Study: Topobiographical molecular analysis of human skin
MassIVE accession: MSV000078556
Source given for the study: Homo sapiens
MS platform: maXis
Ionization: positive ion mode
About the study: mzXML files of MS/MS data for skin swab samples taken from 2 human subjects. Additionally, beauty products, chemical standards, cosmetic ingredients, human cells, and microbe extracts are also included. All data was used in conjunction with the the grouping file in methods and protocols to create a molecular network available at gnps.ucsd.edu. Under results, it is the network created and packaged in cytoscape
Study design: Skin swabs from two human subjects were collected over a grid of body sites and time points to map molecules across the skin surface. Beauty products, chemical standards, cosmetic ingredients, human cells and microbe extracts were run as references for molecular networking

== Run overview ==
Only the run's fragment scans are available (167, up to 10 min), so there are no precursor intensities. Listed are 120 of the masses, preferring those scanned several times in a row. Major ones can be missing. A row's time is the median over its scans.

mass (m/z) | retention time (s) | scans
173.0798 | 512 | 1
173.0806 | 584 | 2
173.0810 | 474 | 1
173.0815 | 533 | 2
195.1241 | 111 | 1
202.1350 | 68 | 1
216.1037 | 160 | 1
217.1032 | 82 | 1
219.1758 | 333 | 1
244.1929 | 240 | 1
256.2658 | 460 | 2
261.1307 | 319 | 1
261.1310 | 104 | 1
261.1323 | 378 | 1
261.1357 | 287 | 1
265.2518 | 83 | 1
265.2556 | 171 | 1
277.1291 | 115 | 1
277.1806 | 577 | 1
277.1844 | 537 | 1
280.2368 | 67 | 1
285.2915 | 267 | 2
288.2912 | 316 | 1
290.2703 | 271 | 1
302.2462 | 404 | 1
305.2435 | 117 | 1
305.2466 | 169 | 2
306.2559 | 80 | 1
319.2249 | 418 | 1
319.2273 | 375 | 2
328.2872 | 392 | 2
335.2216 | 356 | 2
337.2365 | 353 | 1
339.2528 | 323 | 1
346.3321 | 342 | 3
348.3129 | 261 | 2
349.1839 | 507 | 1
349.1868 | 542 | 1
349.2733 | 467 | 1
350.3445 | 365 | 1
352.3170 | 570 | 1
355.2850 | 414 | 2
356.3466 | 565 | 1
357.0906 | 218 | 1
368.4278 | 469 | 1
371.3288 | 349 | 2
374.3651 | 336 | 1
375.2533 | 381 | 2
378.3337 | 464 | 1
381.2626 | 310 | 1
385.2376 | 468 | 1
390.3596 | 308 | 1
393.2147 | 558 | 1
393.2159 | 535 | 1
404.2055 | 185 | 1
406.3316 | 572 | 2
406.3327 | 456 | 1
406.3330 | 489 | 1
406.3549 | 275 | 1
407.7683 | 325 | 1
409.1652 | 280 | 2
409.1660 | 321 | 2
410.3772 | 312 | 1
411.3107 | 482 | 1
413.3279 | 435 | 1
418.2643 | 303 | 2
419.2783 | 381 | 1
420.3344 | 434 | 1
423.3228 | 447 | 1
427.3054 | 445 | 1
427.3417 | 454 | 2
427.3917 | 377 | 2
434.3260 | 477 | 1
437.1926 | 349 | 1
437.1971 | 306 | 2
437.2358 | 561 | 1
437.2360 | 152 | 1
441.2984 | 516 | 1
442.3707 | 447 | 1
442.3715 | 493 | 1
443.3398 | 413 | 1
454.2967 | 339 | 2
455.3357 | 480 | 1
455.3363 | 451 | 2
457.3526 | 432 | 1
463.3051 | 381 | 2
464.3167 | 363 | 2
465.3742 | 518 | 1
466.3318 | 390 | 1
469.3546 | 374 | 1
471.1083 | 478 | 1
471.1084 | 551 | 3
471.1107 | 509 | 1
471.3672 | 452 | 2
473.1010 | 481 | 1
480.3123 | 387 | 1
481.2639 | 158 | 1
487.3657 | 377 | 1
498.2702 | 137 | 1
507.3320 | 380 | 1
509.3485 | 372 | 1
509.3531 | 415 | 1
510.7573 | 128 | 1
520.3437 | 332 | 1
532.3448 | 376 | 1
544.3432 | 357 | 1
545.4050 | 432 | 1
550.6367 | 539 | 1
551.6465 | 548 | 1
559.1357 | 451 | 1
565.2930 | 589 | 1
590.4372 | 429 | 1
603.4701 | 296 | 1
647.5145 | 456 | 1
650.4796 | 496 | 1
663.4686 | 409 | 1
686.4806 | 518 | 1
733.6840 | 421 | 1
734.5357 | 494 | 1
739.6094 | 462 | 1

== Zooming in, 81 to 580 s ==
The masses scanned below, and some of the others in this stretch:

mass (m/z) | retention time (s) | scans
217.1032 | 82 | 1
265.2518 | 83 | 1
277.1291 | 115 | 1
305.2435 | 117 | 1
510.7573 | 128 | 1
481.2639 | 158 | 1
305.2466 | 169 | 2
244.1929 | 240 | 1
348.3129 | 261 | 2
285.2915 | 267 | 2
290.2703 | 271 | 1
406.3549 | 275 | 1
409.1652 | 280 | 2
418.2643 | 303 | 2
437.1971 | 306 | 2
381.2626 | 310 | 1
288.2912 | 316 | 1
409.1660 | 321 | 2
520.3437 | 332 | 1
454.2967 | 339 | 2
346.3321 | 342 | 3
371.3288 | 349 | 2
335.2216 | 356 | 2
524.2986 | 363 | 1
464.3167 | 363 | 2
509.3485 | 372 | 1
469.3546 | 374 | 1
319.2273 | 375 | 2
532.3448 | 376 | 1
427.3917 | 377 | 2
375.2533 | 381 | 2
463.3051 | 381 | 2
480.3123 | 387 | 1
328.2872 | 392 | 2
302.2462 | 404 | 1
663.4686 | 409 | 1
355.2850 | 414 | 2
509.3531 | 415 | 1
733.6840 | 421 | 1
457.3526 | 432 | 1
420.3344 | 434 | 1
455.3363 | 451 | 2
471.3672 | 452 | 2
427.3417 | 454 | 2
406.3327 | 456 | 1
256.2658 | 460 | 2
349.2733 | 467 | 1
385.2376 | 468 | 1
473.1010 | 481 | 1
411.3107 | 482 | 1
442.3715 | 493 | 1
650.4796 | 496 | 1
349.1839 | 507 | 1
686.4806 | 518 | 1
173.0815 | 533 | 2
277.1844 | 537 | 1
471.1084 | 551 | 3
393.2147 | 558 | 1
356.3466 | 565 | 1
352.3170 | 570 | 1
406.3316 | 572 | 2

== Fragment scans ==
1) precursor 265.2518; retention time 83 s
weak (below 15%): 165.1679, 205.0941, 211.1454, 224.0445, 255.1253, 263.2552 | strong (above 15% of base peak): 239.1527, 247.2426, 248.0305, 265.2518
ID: Best ion formula, uncertain: C18H33O+. Much of the strong signal is not assigned to this ion.

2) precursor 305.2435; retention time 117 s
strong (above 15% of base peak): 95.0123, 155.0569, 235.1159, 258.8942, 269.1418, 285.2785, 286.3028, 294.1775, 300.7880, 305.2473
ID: The ion is C18H34NaO2+. This ion alone may not settle the call. Much of the strong signal is not assigned to this ion.

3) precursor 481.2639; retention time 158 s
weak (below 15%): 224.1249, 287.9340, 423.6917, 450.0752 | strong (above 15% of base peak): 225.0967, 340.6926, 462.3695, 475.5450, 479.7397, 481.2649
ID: Best ion formula, uncertain: C20H42NaO11+. This ion alone may not settle the call.

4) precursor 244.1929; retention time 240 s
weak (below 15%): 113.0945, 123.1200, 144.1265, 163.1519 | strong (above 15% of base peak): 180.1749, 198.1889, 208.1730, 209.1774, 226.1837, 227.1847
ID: Best ion formula, uncertain: C13H26NO3+.

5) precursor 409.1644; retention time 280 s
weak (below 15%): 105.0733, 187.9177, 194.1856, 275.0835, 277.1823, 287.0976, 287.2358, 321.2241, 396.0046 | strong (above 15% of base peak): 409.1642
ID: Best ion formula, uncertain: C22H26NaO6+. This ion alone may not settle the call.

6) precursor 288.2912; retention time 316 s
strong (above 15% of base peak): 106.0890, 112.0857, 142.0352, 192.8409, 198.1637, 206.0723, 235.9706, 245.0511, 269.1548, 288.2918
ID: Best ion formula, uncertain: C17H38NO2+. This scan alone may not settle the call. Much of the strong signal is not assigned to this ion.

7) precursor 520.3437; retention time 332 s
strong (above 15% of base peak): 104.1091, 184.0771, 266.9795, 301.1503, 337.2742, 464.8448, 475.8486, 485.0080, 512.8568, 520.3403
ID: Best ion formula, uncertain: C26H51NO7P+. This scan alone may not settle the call.

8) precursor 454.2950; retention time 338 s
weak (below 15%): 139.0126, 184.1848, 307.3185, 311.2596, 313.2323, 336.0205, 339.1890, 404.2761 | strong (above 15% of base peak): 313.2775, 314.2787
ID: Best ion formula, uncertain: C21H45NO7P+. Much of the strong signal is not assigned to this ion.

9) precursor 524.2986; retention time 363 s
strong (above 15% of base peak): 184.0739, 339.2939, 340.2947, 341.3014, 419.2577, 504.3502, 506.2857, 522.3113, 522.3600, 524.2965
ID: Best ion formula, uncertain: C24H47NO9P+.

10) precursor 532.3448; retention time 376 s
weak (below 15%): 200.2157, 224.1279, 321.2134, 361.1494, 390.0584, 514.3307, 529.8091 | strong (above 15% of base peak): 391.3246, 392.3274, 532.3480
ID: Best ion formula, uncertain: C27H51NO7P+.

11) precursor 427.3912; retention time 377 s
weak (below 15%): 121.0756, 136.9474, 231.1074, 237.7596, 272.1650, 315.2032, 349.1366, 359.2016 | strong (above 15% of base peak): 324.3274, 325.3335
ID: Best ion formula, uncertain: C25H51N2O3+.
Ranked candidates for C25H50N2O3 [M+H]+: carboxymethyl-dimethyl-[3-(octadecanoylamino)propyl]azanium, CCCCCCCCCCCCCCCCCC(=O)NCCC[N+](C)(C)CC(=O)[O-], p=44%; not listed, p=56%
Annotated peaks: 121.0756 C7H9N2+; 324.3274 C21H42NO+

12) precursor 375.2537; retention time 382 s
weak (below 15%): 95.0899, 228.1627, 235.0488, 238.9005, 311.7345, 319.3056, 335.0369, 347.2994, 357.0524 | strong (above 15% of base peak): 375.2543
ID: Best ion formula, uncertain: C23H35O4+. This scan alone may not settle the call.

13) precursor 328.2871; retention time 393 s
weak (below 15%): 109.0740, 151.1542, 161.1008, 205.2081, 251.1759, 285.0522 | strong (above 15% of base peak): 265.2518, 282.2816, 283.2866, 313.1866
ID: Best ion formula, uncertain: C19H38NO3+.

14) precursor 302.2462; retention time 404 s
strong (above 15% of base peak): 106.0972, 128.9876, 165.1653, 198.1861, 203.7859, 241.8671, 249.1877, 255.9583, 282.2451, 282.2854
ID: Best ion formula, uncertain: C18H33NNaO+. This ion alone may not settle the call. Much of the strong signal is not assigned to this ion.

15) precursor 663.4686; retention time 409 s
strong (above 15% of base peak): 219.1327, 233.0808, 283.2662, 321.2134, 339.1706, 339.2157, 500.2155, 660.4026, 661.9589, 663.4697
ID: Best ion formula, uncertain: C33H68NaO11+. This ion alone may not settle the call. Much of the strong signal is not assigned to this ion.

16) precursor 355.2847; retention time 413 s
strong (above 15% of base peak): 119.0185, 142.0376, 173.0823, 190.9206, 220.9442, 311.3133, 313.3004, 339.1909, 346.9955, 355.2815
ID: Best ion formula, uncertain: C21H39O4+. This scan alone may not settle the call. Much of the strong signal is not assigned to this ion.

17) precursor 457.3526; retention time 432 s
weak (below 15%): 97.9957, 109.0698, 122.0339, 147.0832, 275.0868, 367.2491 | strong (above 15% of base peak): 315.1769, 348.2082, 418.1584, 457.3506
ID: Best ion formula, uncertain: C24H50NaO6+. This ion alone may not settle the call. Much of the strong signal is not assigned to this ion.

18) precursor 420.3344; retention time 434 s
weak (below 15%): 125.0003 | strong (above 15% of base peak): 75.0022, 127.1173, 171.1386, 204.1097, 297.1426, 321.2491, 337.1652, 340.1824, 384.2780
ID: Best ion formula, uncertain: C22H46NO6+. This scan alone may not settle the call. Much of the strong signal is not assigned to this ion.

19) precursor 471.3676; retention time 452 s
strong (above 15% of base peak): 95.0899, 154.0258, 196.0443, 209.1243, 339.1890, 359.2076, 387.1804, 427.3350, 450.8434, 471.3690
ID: Best ion formula, uncertain: C25H52NaO6+. This ion alone may not settle the call. Much of the strong signal is not assigned to this ion.

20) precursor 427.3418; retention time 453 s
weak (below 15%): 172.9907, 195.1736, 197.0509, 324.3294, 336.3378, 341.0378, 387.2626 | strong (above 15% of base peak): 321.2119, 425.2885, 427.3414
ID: Best ion formula, uncertain: C25H47O5+. This ion alone may not settle the call. Much of the strong signal is not assigned to this ion.

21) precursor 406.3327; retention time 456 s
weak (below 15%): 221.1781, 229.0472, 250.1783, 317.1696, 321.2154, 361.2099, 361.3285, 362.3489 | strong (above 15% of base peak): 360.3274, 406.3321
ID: Best ion formula, uncertain: C25H44NO3+.
Annotated peaks: 250.1783 C15H24NO2+; 360.3274 C24H42NO+ (CH2O2 lost); 406.3321 C25H44NO3+ precursor

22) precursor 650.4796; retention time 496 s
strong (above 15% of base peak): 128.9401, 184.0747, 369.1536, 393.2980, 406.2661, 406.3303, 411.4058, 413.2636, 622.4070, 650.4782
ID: Tentatively the lipid PC 26:0 (C34H68NO8P, [M+H]+).
Annotated peaks: 184.0747 C12H10NO+; 406.2661 C20H41NO5P+; 413.2636 C19H42O7P+; 650.4782 C34H69NO8P+ precursor

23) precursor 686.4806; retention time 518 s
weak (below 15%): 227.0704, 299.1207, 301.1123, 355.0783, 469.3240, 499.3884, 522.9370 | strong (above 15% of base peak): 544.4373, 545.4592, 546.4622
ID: Tentatively the lipid PE 32:3 (C37H68NO8P, [M+H]+).
Annotated peaks: 227.0704 C14H11O3+; 469.3240 C23H50O7P+; 499.3884 C29H56O4P+; 545.4592 C35H61O4+; 546.4622 C31H65NO4P+

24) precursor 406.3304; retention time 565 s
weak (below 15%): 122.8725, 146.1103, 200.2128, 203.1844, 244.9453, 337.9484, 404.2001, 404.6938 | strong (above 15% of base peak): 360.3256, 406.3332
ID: Best ion formula, uncertain: C25H44NO3+.

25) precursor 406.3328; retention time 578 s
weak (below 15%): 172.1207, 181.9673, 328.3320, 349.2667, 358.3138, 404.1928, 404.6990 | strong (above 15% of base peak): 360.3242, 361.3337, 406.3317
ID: Best ion formula, uncertain: C25H44NO3+.
Annotated peaks: 360.3242 C24H42NO+ (CH2O2 lost); 406.3317 C25H44NO3+ precursor

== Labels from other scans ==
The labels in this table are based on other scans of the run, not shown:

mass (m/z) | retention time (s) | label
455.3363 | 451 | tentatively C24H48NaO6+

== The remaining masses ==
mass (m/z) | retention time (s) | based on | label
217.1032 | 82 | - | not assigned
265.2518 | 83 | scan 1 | tentatively C18H33O+ (the spectrum may be mixed)
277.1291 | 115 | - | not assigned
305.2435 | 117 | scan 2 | probably C18H34NaO2+ (the spectrum may be mixed)
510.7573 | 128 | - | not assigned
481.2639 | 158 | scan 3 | tentatively C20H42NaO11+
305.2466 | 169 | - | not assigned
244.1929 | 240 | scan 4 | tentatively C13H26NO3+
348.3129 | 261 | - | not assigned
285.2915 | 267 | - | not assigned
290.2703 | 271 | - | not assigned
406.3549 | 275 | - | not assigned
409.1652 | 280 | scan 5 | tentatively C22H26NaO6+
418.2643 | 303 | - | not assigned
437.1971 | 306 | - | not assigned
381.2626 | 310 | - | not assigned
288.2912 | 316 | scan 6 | tentatively C17H38NO2+ (the spectrum may be mixed)
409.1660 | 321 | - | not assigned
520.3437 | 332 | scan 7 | tentatively C26H51NO7P+
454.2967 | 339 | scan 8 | tentatively C21H45NO7P+ (the spectrum may be mixed)
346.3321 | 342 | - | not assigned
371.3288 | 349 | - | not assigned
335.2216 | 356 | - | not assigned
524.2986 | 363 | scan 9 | tentatively C24H47NO9P+
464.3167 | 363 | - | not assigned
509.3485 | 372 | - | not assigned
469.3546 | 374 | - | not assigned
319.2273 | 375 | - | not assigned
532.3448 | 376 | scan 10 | tentatively C27H51NO7P+
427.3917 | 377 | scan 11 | tentatively C25H51N2O3+
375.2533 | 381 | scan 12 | tentatively C23H35O4+
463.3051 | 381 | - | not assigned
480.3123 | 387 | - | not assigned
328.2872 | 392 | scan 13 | tentatively C19H38NO3+
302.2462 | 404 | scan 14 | tentatively C18H33NNaO+ (the spectrum may be mixed)
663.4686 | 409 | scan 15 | tentatively C33H68NaO11+ (the spectrum may be mixed)
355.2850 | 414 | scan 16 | tentatively C21H39O4+ (the spectrum may be mixed)
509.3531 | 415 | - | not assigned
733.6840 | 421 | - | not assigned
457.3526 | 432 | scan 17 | tentatively C24H50NaO6+ (the spectrum may be mixed)
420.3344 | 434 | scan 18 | tentatively C22H46NO6+ (the spectrum may be mixed)
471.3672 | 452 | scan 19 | tentatively C25H52NaO6+ (the spectrum may be mixed)
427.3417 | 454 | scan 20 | tentatively C25H47O5+ (the spectrum may be mixed)
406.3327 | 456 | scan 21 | tentatively C25H44NO3+
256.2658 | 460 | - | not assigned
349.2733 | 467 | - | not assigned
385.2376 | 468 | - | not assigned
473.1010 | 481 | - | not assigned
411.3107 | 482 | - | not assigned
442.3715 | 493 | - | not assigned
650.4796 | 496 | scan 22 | tentatively PC 26:0, C34H68NO8P [M+H]+
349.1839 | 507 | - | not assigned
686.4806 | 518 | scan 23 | tentatively PE 32:3, C37H68NO8P [M+H]+
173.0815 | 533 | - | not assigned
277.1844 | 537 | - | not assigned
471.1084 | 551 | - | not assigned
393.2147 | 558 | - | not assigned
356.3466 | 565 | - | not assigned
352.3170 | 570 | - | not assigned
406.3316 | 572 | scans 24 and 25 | tentatively C25H44NO3+